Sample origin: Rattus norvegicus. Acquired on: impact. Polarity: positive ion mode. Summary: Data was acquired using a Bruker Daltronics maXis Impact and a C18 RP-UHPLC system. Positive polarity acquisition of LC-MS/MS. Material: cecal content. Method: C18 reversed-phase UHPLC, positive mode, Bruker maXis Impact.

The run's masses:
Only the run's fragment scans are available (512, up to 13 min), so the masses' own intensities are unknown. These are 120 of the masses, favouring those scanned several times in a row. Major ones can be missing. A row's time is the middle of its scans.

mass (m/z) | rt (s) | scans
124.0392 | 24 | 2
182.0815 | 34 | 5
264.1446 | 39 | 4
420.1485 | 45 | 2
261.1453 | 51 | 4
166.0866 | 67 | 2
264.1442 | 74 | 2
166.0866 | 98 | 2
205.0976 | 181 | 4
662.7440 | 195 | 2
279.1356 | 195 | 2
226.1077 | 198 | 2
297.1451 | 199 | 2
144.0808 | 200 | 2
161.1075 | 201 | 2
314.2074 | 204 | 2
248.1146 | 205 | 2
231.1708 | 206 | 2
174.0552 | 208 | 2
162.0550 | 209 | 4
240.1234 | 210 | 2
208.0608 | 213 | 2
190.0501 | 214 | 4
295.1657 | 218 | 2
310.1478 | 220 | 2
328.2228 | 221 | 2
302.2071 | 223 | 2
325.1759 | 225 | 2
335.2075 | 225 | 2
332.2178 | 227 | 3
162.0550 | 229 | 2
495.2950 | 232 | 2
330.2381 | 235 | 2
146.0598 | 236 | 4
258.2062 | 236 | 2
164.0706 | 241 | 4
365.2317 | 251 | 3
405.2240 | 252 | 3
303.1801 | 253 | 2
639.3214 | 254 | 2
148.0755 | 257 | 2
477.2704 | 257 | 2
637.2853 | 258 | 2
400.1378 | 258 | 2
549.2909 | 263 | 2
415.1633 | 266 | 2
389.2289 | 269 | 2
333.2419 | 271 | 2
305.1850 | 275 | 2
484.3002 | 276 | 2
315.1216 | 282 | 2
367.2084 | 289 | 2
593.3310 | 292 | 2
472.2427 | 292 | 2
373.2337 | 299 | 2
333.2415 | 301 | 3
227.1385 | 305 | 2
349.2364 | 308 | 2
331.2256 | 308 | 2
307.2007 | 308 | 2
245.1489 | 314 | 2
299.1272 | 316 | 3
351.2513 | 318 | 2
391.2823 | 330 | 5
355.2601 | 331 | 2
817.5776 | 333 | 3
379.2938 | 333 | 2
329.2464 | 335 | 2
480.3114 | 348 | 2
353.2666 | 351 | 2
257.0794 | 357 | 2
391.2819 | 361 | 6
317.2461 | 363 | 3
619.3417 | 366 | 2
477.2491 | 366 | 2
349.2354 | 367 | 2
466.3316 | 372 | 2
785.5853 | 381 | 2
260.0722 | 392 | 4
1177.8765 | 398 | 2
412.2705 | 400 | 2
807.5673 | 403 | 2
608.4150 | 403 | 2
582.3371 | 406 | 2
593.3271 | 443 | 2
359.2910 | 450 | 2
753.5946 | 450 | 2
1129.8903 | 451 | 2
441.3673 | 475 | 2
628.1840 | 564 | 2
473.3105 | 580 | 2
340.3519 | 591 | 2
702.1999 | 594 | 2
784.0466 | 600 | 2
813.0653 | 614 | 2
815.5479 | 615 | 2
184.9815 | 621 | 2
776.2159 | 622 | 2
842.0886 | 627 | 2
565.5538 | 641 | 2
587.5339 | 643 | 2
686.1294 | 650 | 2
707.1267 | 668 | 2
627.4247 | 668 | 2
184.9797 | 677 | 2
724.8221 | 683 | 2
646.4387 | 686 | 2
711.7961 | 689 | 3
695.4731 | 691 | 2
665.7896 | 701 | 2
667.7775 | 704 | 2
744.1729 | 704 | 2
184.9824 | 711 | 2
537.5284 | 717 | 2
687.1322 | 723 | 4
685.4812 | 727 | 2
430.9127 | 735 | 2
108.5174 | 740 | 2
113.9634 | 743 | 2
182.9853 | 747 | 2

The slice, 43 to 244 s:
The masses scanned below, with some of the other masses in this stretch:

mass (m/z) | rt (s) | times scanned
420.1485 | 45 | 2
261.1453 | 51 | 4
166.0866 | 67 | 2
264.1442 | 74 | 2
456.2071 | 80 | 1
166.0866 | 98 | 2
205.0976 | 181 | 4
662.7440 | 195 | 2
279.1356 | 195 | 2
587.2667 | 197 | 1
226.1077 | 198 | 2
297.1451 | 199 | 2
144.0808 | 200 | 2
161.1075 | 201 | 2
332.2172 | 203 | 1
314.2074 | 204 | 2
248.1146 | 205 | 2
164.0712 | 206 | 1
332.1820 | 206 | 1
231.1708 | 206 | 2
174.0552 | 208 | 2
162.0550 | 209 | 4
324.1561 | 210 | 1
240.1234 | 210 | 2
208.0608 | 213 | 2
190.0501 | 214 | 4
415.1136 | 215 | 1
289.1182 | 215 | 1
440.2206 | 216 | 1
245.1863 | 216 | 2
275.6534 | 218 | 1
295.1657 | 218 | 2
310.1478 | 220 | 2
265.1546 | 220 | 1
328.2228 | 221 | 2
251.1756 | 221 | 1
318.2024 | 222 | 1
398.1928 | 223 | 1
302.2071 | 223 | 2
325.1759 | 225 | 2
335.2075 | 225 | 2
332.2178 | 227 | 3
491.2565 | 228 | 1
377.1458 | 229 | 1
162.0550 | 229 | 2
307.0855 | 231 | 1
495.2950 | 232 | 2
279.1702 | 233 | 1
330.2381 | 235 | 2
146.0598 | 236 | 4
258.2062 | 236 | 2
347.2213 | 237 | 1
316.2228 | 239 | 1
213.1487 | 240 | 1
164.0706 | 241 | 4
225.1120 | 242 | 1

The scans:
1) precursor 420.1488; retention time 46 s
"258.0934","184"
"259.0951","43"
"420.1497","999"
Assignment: Tentative composition C15H27NNaO11+. This scan alone may not settle the call. Confidence 0.71.
Peak formulas, by exact mass:
- 420.1497 C15H27NNaO11+ precursor
- 258.0934 C9H17NNaO6+

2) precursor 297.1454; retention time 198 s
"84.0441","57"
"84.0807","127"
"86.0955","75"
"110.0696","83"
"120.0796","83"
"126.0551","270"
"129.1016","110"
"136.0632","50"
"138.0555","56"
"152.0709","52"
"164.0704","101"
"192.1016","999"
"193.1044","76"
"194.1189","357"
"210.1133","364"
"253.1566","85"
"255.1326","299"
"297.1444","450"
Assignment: Ion C14H21N2O5+, likely [M+H]+ of C14H20N2O5; structure open. Confidence 0.83. Class: Carboxylic acids and derivatives.
Peak formulas, by exact mass:
- 297.1444 C14H21N2O5+ precursor
- 255.1326 C12H19N2O4+ loss of C2H2O
- 253.1566 C13H21N2O3+ loss of CO2
- 210.1133 C11H16NO3+ loss of C3H5NO2
- 194.1189 C11H16NO2+
- 192.1016 C11H14NO2+
- 164.0704 C9H10NO2+
- 152.0709 C8H10NO2+
- 138.0555 C7H8NO2+
- 129.1016 C6H13N2O+
- 126.0551 C6H8NO2+
- 120.0796 C8H10N+
- 86.0955 C5H12N+
- 84.0807 C5H10N+
- 84.0441 C4H6NO+
Structure candidates for C14H20N2O5 [M+H]+, most likely first:
- CC(=O)NC(CCCCn1cc(O)c(=O)cc1C)C(=O)O (in silico) 10%
- CC(=O)NC(CCCCn1ccc(=O)c(O)c1C)C(=O)O (in silico) 5%
- CC(=O)NC(CCCCNCC(=O)c1ccco1)C(=O)O (in silico) 3%
- something else 82%

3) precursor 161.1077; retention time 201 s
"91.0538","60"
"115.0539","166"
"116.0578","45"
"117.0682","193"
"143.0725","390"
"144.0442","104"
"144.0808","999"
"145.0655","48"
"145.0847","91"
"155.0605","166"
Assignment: [M+H]+ of C10H12N2, probably Tryptamine, NCCc1c[nH]c2ccccc12. Confidence 0.83.
Peak formulas, by exact mass:
- 144.0808 C10H10N+ loss of NH3
- 117.0682 C9H9+ loss of CH4N2
- 115.0539 C9H7+ loss of CH6N2
- 91.0538 C7H7+ loss of C3H6N2
Structure candidates for C10H12N2 [M+H]+, most likely first:
- Tryptamine, NCCc1c[nH]c2ccccc12 83%
- something else 17%

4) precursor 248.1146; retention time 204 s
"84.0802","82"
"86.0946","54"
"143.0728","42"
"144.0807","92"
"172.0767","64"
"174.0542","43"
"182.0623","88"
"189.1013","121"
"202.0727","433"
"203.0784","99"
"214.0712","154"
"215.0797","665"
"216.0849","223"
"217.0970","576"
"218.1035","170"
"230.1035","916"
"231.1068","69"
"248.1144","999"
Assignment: Tentative composition C11H14N5O2+. Confidence 0.55.
Peak formulas, by exact mass:
- 248.1144 C11H14N5O2+ precursor
- 230.1035 C11H12N5O+ loss of H2O
- 218.1035 C10H12N5O+ loss of CH2O
- 214.0712 C10H8N5O+
- 202.0727 C9H8N5O+ loss of C2H6O
- 84.0802 C5H10N+
Structure candidates for C11H13N5O2 [M+H]+, most likely first:
- CC(CO)c1cn2c3nc[nH]c3c(=O)n(C)c2n1 (in silico) 13%
- something else 87%

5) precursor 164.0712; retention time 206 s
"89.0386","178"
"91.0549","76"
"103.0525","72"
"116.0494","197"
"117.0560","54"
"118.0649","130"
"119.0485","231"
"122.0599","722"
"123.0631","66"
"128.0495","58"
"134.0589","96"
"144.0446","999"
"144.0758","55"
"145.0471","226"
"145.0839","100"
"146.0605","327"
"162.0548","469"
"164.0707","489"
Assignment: Ion C9H10NO2+, likely [M+H]+ of C9H9NO2; structure open.

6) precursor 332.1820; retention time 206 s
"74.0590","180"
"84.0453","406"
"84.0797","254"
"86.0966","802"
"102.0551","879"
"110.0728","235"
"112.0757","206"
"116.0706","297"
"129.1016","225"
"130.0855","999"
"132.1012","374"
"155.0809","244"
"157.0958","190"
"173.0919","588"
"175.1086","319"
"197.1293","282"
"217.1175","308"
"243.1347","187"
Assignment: Ion C14H26N3O6+, likely [M+H]+ of C14H25N3O6; structure open. Confidence 0.83.
Peak formulas, by exact mass:
- 243.1347 C11H19N2O4+ loss of C3H7NO2
- 217.1175 C9H17N2O4+
- 197.1293 C10H17N2O2+
- 175.1086 C7H15N2O3+
- 173.0919 C7H13N2O3+
- 157.0958 C7H13N2O2+
- 155.0809 C7H11N2O2+
- 132.1012 C6H14NO2+
- 130.0855 C6H12NO2+
- 129.1016 C6H13N2O+
- 116.0706 C5H10NO2+
- 112.0757 C6H10NO+
- 102.0551 C4H8NO2+
- 86.0966 C5H12N+
- 84.0797 C5H10N+
- 84.0453 C4H6NO+
- 74.0590 C3H8NO+

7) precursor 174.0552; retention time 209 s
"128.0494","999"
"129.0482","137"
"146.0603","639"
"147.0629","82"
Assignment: Tentatively 2-quinolinecarboxylic acid, O=C(O)c1ccc2ccccc2n1 (C10H7NO2, [M+H]+). Confidence 0.64.
Peak formulas, by exact mass:
- 146.0603 C9H8NO+ loss of CO
- 128.0494 C9H6N+ loss of CH2O2
Structure candidates for C10H7NO2 [M+H]+, most likely first:
- 2-quinolinecarboxylic acid, O=C(O)c1ccc2ccccc2n1 64%
- something else 36%

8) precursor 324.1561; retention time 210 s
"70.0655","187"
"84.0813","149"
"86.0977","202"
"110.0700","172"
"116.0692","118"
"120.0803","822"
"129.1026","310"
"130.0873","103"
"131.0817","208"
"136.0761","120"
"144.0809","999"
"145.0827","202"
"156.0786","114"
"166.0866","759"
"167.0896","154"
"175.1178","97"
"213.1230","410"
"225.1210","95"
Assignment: Tentative composition C15H22N3O5+. Confidence 0.69.
Peak formulas, by exact mass:
- 225.1210 C11H17N2O3+ loss of C4H5NO2
- 213.1230 C10H17N2O3+
- 166.0866 C9H12NO2+
- 156.0786 C11H10N+
- 144.0809 C10H10N+
- 136.0761 C8H10NO+
- 131.0817 C5H11N2O2+
- 130.0873 C6H12NO2+
- 129.1026 C6H13N2O+
- 120.0803 C8H10N+
- 116.0692 C5H10NO2+
- 110.0700 C5H8N3+
- 86.0977 C5H12N+
- 84.0813 C5H10N+
- 70.0655 C4H8N+
Structure candidates for C15H21N3O5 [M+H]+, most likely first:
- Ala-Ser-Phe, CC(N)C(=O)NC(CO)C(=O)NC(Cc1ccccc1)C(=O)O 17%
- something else 83%

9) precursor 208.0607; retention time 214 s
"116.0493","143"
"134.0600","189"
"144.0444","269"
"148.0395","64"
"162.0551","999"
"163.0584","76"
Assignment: The ion is C10H10NO4+. Confidence 0.98. Class: Indoles and derivatives. This scan alone may not settle the call.
Peak formulas, by exact mass:
- 162.0551 C9H8NO2+ loss of CH2O2
- 148.0395 C8H6NO2+ loss of C2H4O2
- 144.0444 C9H6NO+ loss of CH2O2 + H2O
- 134.0600 C8H8NO+ loss of C2H2O3
- 116.0493 C8H6N+ loss of C2H4O4

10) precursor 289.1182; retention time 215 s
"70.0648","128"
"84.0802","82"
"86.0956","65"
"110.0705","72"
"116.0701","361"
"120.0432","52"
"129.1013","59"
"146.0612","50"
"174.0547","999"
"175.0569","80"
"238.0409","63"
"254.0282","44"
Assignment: Tentatively O=C(O)C1CCCN1C(C(=O)O)c1c[nH]c2ccccc12 (C15H16N2O4, [M+H]+). Confidence 0.63. Class: Carboxylic acids and derivatives.
Peak formulas, by exact mass:
- 174.0547 C10H8NO2+
- 146.0612 C9H8NO+
- 120.0432 C7H6NO+
- 116.0701 C5H10NO2+
- 86.0956 C5H12N+
- 84.0802 C5H10N+
- 70.0648 C4H8N+
Structure candidates for C15H16N2O4 [M+H]+, most likely first:
- O=C(O)C1CCCN1C(C(=O)O)c1c[nH]c2ccccc12 63%
- something else 37%

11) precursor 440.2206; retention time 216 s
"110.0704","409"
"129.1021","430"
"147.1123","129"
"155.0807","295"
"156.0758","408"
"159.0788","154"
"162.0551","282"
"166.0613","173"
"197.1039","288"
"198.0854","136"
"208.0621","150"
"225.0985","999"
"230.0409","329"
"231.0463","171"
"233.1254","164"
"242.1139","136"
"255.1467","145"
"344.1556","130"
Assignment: Not annotated.

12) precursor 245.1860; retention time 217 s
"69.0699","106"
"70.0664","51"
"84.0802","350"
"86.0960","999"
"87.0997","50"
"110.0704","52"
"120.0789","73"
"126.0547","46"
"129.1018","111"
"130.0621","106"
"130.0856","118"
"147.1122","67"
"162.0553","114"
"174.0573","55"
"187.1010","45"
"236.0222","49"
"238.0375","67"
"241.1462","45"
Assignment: [M+H]+ of C12H24N2O3; a weak lead is Leucylleucine, CC(C)CC(N)C(=O)NC(CC(C)C)C(=O)O or something close to it. Confidence 0.65. Class: Carboxylic acids and derivatives.
Peak formulas, by exact mass:
- 147.1122 C6H15N2O2+ loss of C6H10O
- 130.0856 C6H12NO2+
- 129.1018 C6H13N2O+
- 126.0547 C6H8NO2+
- 120.0789 C8H10N+
- 86.0960 C5H12N+
- 84.0802 C5H10N+
- 70.0664 C4H8N+
- 69.0699 C5H9+
Structure candidates for C12H24N2O3 [M+H]+, most likely first:
- Leucylleucine, CC(C)CC(N)C(=O)NC(CC(C)C)C(=O)O 11%
- Isoleucylisoleucine, CCC(C)C(N)C(=O)NC(C(=O)O)C(C)CC 6%
- H-Leu-Ile-OH, CCC(C)C(NC(=O)C(N)CC(C)C)C(=O)O 6%
- H-Ile-Leu-OH, CCC(C)C(N)C(=O)NC(CC(C)C)C(=O)O 3%
- something else 74%

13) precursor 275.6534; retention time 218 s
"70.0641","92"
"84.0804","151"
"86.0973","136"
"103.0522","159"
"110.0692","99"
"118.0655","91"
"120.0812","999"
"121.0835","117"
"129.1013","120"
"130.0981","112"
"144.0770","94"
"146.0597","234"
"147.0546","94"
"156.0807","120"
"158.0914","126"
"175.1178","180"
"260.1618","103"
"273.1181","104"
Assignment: Small ions: 70.0641 C4H8N+.

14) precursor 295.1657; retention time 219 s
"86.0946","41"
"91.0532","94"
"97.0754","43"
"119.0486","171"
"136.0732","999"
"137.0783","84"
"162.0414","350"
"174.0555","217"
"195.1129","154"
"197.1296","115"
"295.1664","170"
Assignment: [M+H]+ of C15H22N2O4; probably H-Tyr-Leu-OH, CC(C)CC(NC(=O)C(N)Cc1ccc(O)cc1)C(=O)O or a near isomer. Confidence 0.89. Class: Carboxylic acids and derivatives.
Peak formulas, by exact mass:
- 295.1664 C15H23N2O4+ precursor
- 197.1296 C10H17N2O2+ loss of C5H6O2
- 195.1129 C10H15N2O2+
- 119.0486 C8H7O+
- 97.0754 C5H9N2+
- 91.0532 C7H7+
- 86.0946 C5H12N+

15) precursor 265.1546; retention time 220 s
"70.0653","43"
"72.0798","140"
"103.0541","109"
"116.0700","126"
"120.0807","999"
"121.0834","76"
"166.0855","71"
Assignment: Ion C14H21N2O3+, likely [M+H]+ of C14H20N2O3; structure open. Confidence 0.95. Class: Carboxylic acids and derivatives.
Peak formulas, by exact mass:
- 166.0855 C9H12NO2+ loss of C5H9NO
- 120.0807 C8H10N+
- 116.0700 C5H10NO2+
- 103.0541 C8H7+
- 72.0798 C4H10N+
- 70.0653 C4H8N+
Structure candidates for C14H20N2O3 [M+H]+, most likely first:
- Valylphenylalanine, CC(C)C(N)C(=O)NC(Cc1ccccc1)C(=O)O 10%
- something else 90%

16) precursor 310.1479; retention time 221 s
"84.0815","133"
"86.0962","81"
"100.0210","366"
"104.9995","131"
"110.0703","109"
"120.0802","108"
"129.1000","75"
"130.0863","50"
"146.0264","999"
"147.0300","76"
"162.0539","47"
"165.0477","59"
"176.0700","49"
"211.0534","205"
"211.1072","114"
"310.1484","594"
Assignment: Tentative composition C16H24NO3S+. This scan alone may not settle the call. Confidence 0.70.
Peak formulas, by exact mass:
- 310.1484 C16H24NO3S+ precursor
- 176.0700 C10H10NO2+
- 162.0539 C9H8NO2+
- 146.0264 C5H8NO2S+
- 130.0863 C6H12NO2+
- 120.0802 C8H10N+
- 104.9995 C3H5O2S+
- 100.0210 C4H6NS+
- 86.0962 C5H12N+
- 84.0815 C5H10N+
Structure candidates for C16H23NO3S [M+H]+, most likely first:
- CCC(C)(C)c1ccc(OCC2NC(C(=O)O)CS2)cc1 21%
- Cc1ccc(C(C)(C)C)c(OCC2NC(C(=O)O)CS2)c1 4%
- something else 75%

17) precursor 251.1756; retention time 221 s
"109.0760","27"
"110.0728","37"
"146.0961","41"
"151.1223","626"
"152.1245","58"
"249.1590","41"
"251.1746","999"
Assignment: Candidate ion formulas, none certain: C14H23N2O2+, score 0.26; C12H28O3P+, score 0.19.

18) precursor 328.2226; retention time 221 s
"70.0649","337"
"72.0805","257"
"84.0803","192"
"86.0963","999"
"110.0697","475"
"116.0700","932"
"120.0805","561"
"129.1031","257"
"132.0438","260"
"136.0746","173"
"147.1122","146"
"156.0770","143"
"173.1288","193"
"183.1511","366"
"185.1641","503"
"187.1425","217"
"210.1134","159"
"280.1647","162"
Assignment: Ion C16H30N3O4+, likely [M+H]+ of C16H29N3O4; structure open. This scan alone may not settle the call. Confidence 0.82.
Peak formulas, by exact mass:
- 280.1647 C14H22N3O3+
- 210.1134 C11H16NO3+
- 187.1425 C9H19N2O2+
- 185.1641 C10H21N2O+
- 173.1288 C8H17N2O2+
- 156.0770 C6H10N3O2+
- 147.1122 C6H15N2O2+
- 136.0746 C8H10NO+
- 132.0438 C8H6NO+
- 129.1031 C6H13N2O+
- 120.0805 C8H10N+
- 116.0700 C5H10NO2+
- 110.0697 C5H8N3+
- 86.0963 C5H12N+
- 84.0803 C5H10N+
- 72.0805 C4H10N+
- 70.0649 C4H8N+

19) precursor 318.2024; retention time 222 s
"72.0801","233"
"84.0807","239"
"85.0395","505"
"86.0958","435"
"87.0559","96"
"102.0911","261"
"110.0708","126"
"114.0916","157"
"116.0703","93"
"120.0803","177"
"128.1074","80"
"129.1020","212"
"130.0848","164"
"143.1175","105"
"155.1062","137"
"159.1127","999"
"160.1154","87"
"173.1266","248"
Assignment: Ion C14H28N3O5+, likely [M+H]+ of C14H27N3O5; structure open. Confidence 0.90. Class: Carboxylic acids and derivatives. This scan alone may not settle the call.
Peak formulas, by exact mass:
- 173.1266 C8H17N2O2+
- 159.1127 C7H15N2O2+
- 155.1062 C9H15O2+
- 143.1175 C7H15N2O+
- 130.0848 C6H12NO2+
- 129.1020 C6H13N2O+
- 128.1074 C7H14NO+
- 120.0803 C8H10N+
- 116.0703 C5H10NO2+
- 114.0916 C6H12NO+
- 110.0708 C5H8N3+
- 102.0911 C5H12NO+
- 87.0559 C3H7N2O+
- 86.0958 C5H12N+
- 85.0395 C3H5N2O+
- 84.0807 C5H10N+
- 72.0801 C4H10N+
Structure candidates for C14H27N3O5 [M+H]+, most likely first:
- Ser-Val-Ile, CCC(C)C(NC(=O)C(NC(=O)C(N)CO)C(C)C)C(=O)O 18%
- Ser-Val-Leu, CC(C)CC(NC(=O)C(NC(=O)C(N)CO)C(C)C)C(=O)O 13%
- Ser-Leu-Val, CC(C)CC(NC(=O)C(N)CO)C(=O)NC(C(=O)O)C(C)C 6%
- something else 63%

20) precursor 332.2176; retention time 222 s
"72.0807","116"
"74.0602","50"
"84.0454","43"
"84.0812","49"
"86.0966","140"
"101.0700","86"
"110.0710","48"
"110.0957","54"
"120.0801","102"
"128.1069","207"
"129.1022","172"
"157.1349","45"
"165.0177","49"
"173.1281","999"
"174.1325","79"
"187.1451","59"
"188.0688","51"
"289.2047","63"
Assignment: Ion C15H30N3O5+, likely [M+H]+ of C15H29N3O5; structure open. Confidence 0.97.
Peak formulas, by exact mass:
- 187.1451 C9H19N2O2+
- 173.1281 C8H17N2O2+
- 165.0177 C8H5O4+
- 157.1349 C8H17N2O+
- 129.1022 C6H13N2O+
- 128.1069 C7H14NO+
- 120.0801 C8H10N+
- 110.0957 C7H12N+
- 110.0710 C5H8N3+
- 101.0700 C4H9N2O+
- 86.0966 C5H12N+
- 84.0812 C5H10N+
- 84.0454 C4H6NO+
- 74.0602 C3H8NO+
- 72.0807 C4H10N+
Structure candidates for C15H29N3O5 [M+H]+, most likely first:
- Thr-Val-Ile, CCC(C)C(NC(=O)C(NC(=O)C(N)C(C)O)C(C)C)C(=O)O 19%
- Thr-Val-Leu, CC(C)CC(NC(=O)C(NC(=O)C(N)C(C)O)C(C)C)C(=O)O 17%
- something else 64%

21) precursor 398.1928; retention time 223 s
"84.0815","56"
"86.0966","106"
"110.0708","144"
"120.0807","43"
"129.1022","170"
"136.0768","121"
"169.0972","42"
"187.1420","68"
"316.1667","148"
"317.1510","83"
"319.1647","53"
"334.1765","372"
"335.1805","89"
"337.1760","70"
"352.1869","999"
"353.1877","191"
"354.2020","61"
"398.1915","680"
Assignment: Candidate ion formulas, none certain: C18H28N3O7+, score 0.61. If right, neutral C18H27N3O7, [M+H]+. Assuming C18H28N3O7+: fragments: 354.2020 C17H28N3O5+, 352.1869 C17H26N3O5+, 337.1760 C17H25N2O5+, 334.1765 C17H24N3O4+, 319.1647 C17H23N2O4+, 317.1510 C17H21N2O4+, 316.1667 C17H22N3O3+, 187.1420 C9H19N2O2+, 169.0972 C8H13N2O2+, 136.0768 C8H10NO+, 129.1022 C6H13N2O+, 120.0807 C8H10N+, 110.0708 C5H8N3+, 86.0966 C5H12N+, 84.0815 C5H10N+. Neutral losses: CH2O2 to 352.1869, CH2O2 + H2O to 334.1765.

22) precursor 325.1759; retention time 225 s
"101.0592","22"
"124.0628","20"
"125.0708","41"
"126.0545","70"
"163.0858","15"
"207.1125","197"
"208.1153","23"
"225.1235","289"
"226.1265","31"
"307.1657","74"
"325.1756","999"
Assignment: Tentative composition C16H25N2O5+. This scan alone may not settle the call. Confidence 0.70.
Peak formulas, by exact mass:
- 325.1756 C16H25N2O5+ precursor
- 307.1657 C16H23N2O4+ loss of H2O
- 225.1235 C11H17N2O3+
- 207.1125 C11H15N2O2+
- 163.0858 C9H11N2O+
- 126.0545 C6H8NO2+
- 125.0708 C6H9N2O+
- 101.0592 C5H9O2+

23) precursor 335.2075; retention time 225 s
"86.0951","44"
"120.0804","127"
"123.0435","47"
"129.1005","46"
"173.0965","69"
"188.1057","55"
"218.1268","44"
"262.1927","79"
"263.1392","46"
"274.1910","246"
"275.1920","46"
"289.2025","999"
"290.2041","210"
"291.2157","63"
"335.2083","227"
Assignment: Candidate ion formulas, none certain: C17H27N4O3+, score 0.38. Neutral losses: CH2O2 to 289.2025.

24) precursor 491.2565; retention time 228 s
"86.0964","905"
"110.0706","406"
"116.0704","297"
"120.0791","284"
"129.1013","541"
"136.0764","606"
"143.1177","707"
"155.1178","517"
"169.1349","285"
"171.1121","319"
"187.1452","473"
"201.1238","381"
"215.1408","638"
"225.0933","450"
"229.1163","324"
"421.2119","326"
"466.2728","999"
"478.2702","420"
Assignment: Small ions: 169.1349 C9H17N2O+, 116.0704 C5H10NO2+, 86.0964 C5H12N+. Commonly read as 86.0964 (leucine or isoleucine immonium), though other structures fit.

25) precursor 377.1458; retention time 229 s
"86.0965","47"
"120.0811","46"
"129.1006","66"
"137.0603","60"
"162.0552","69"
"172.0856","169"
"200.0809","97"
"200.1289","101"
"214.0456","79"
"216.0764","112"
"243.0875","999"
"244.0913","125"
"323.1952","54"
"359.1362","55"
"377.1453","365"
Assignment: [M+H]+ of C17H20N4O6, probably Riboflavin, Cc1cc2nc3c(=O)[nH]c(=O)nc-3n(CC(O)C(O)C(O)CO)c2cc1C. Confidence 0.90. Class: Pteridines and derivatives.
Peak formulas, by exact mass:
- 377.1453 C17H21N4O6+ precursor
- 359.1362 C17H19N4O5+ loss of H2O
- 216.0764 C11H10N3O2+
- 214.0456 C7H8N3O5+
- 200.0809 C11H10N3O+
- 172.0856 C10H10N3+
- 162.0552 C9H8NO2+
- 137.0603 C8H9O2+
- 129.1006 C6H13N2O+
- 120.0811 C8H10N+
- 86.0965 C5H12N+
Structure candidates for C17H20N4O6 [M+H]+, most likely first:
- Riboflavin, Cc1cc2nc3c(=O)[nH]c(=O)nc-3n(CC(O)C(O)C(O)CO)c2cc1C 90%
- something else 10%

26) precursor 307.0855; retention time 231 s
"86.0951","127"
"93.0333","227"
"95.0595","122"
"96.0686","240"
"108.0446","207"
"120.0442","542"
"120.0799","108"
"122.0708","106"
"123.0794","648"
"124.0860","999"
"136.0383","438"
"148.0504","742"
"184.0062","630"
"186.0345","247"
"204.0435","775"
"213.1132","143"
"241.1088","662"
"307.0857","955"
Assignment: [M+H]+ of C13H14N4O3S, probably Cc1cc(C)nc(NS(=O)(=O)c2ccc(NC=O)cc2)n1. Confidence 0.71. Class: Benzene and substituted derivatives.
Peak formulas, by exact mass:
- 307.0857 C13H15N4O3S+ precursor
- 241.1088 C13H13N4O+ loss of H2O2S
- 213.1132 C12H13N4+ loss of CH2O3S
- 204.0435 C6H10N3O3S+
- 184.0062 C7H6NO3S+ (*S(=O)(=O)c1ccc(NC=O)cc1)
- 148.0504 C7H6N3O+
- 136.0383 C7H6NO2+
- 124.0860 C6H10N3+ (*Nc1nc(C)cc(C)n1)
- 123.0794 C8H11O+
- 122.0708 C6H8N3+ (*Nc1nc(C)cc(C)n1)
- 120.0799 C8H10N+
- 120.0442 C7H6NO+ (*c1ccc(NC=O)cc1)
- 108.0446 C6H6NO+
- 95.0595 C5H7N2+
- 93.0333 C6H5O+
Structure candidates for C13H14N4O3S [M+H]+, most likely first:
- Cc1cc(C)nc(NS(=O)(=O)c2ccc(NC=O)cc2)n1 71%
- something else 29%

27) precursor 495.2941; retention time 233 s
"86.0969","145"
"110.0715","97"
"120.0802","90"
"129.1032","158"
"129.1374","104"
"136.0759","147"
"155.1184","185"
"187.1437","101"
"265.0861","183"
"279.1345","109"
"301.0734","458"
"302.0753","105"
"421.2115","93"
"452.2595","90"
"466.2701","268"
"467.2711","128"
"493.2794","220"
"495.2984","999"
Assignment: Ion C28H39N4O4+, likely [M+H]+ of C28H38N4O4; structure open. This scan alone may not settle the call. Confidence 0.88.
Peak formulas, by exact mass:
- 495.2984 C28H39N4O4+ precursor
- 466.2701 C27H36N3O4+ loss of CH3N
- 421.2115 C25H29N2O4+ loss of C3H10N2
- 265.0861 C17H13O3+
- 187.1437 C9H19N2O2+
- 155.1184 C8H15N2O+
- 136.0759 C8H10NO+
- 129.1374 C7H17N2+
- 129.1032 C6H13N2O+
- 120.0802 C8H10N+
- 110.0715 C5H8N3+
- 86.0969 C5H12N+
Structure candidates for C28H38N4O4 [M+H]+, most likely first:
- O=C1CC2NCCCNCCCCN(CCCN1)C(=O)CCc1ccc(O)c(c1)Oc1ccc2cc1 (in silico) 11%
- O=C1CC2NCCCNCCCCN(CCCN1)C(=O)C(Cc1ccc(O)cc1)c1cc2ccc1O (in silico) 3%
- something else 86%

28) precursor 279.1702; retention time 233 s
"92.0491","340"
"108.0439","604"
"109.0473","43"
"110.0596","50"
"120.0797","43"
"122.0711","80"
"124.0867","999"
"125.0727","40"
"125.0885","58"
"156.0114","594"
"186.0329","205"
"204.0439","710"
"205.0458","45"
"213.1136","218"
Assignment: [M+H]+ of C15H22N2O3; a weak lead is H-Leu-Phe-OH, CC(C)CC(N)C(=O)NC(Cc1ccccc1)C(=O)O or something close to it. Confidence 0.56. Class: Carboxylic acids and derivatives.
Peak formulas, by exact mass:
- 120.0797 C8H10N+
- 110.0596 C6H8NO+
- 108.0439 C6H6NO+
- 92.0491 C6H6N+
Structure candidates for C15H22N2O3 [M+H]+, most likely first:
- H-Leu-Phe-OH, CC(C)CC(N)C(=O)NC(Cc1ccccc1)C(=O)O 43%
- H-Ile-Phe, CCC(C)C(N)C(=O)NC(Cc1ccccc1)C(=O)O 8%
- something else 49%

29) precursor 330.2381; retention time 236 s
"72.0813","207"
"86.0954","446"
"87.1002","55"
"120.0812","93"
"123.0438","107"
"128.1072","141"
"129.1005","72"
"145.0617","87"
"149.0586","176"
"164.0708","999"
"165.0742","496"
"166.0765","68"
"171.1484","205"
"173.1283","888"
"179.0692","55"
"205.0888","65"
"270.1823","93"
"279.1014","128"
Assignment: Ion C16H32N3O4+, likely [M+H]+ of C16H31N3O4; structure open. This scan alone may not settle the call. Confidence 0.92.
Peak formulas, by exact mass:
- 270.1823 C13H24N3O3+ loss of C3H8O
- 179.0692 C10H11O3+
- 173.1283 C8H17N2O2+
- 171.1484 C9H19N2O+
- 164.0708 C9H10NO2+
- 149.0586 C9H9O2+
- 145.0617 C5H9N2O3+
- 129.1005 C6H13N2O+
- 128.1072 C7H14NO+
- 123.0438 C7H7O2+
- 120.0812 C8H10N+
- 86.0954 C5H12N+
- 72.0813 C4H10N+

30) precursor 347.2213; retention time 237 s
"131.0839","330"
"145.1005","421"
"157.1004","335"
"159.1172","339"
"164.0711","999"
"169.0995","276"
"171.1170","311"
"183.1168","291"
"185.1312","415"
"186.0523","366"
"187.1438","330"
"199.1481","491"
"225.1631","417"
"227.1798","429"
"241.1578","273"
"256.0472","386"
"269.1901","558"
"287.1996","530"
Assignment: Neutral losses: C2H4O2 to 287.1996.

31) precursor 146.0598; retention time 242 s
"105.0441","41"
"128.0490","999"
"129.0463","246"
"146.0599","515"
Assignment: The ion is C9H8NO+. Confidence 1.00.
Peak formulas, by exact mass:
- 146.0599 C9H8NO+ precursor
- 128.0490 C9H6N+ loss of H2O

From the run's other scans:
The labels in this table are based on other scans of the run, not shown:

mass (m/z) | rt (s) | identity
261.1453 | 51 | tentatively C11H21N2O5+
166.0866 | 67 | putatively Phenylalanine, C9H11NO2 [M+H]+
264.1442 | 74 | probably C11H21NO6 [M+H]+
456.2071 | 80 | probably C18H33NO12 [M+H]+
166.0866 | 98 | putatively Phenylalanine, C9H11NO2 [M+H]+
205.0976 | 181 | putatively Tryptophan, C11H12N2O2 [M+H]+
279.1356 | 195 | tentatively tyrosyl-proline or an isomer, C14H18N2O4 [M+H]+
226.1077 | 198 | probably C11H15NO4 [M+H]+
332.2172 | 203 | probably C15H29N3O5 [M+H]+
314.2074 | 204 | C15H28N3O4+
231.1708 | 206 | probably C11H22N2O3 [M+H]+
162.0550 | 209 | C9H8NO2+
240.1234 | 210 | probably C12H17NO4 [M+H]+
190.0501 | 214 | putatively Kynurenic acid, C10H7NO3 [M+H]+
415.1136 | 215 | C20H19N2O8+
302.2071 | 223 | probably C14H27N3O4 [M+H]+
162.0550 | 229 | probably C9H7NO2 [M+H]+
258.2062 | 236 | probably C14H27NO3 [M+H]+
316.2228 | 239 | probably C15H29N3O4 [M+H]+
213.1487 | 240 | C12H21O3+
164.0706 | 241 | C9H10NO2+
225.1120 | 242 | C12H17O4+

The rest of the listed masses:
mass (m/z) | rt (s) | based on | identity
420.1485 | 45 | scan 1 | tentatively C15H27NNaO11+
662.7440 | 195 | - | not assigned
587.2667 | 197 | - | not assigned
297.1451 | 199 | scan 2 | probably C14H20N2O5 [M+H]+
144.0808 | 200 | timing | probably [M+H-NH3]+ of the molecule that gives 161.1075 (likely Tryptamine)
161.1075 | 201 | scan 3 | likely Tryptamine, C10H12N2 [M+H]+
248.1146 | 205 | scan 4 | tentatively C11H14N5O2+
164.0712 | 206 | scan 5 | probably C9H9NO2 [M+H]+
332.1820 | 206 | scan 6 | probably C14H25N3O6 [M+H]+
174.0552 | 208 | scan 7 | tentatively 2-quinolinecarboxylic acid, C10H7NO2 [M+H]+
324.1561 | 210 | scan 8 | tentatively C15H22N3O5+
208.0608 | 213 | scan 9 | probably C10H10NO4+
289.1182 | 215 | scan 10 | tentatively O=C(O)C1CCCN1C(C(=O)O)c1c[nH]c2ccccc12, C15H16N2O4 [M+H]+
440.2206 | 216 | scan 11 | not assigned
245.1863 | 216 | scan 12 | tentatively Leucylleucine or an isomer, C12H24N2O3 [M+H]+
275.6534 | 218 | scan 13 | not assigned
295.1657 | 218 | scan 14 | likely H-Tyr-Leu-OH or an isomer, C15H22N2O4 [M+H]+
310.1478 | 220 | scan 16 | tentatively C16H24NO3S+
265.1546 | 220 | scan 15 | probably C14H20N2O3 [M+H]+
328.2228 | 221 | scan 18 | probably C16H29N3O4 [M+H]+
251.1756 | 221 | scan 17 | not assigned
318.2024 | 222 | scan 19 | probably C14H27N3O5 [M+H]+
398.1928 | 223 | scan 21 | not assigned
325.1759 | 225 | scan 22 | tentatively C16H25N2O5+
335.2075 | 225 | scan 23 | not assigned
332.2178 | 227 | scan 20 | probably C15H29N3O5 [M+H]+
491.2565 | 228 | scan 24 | not assigned
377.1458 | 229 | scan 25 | likely Riboflavin, C17H20N4O6 [M+H]+
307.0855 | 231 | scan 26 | likely Cc1cc(C)nc(NS(=O)(=O)c2ccc(NC=O)cc2)n1, C13H14N4O3S [M+H]+
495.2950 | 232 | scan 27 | probably C28H38N4O4 [M+H]+
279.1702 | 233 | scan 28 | tentatively H-Leu-Phe-OH or an isomer, C15H22N2O3 [M+H]+
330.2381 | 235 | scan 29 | probably C16H31N3O4 [M+H]+
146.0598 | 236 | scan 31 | C9H8NO+
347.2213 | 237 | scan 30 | not assigned

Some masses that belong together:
- At 201 s, 2 masses probably come from one molecule, likely Tryptamine (C10H12N2): 161.1075 [M+H]+ and 144.0808 [M+H-NH3]+.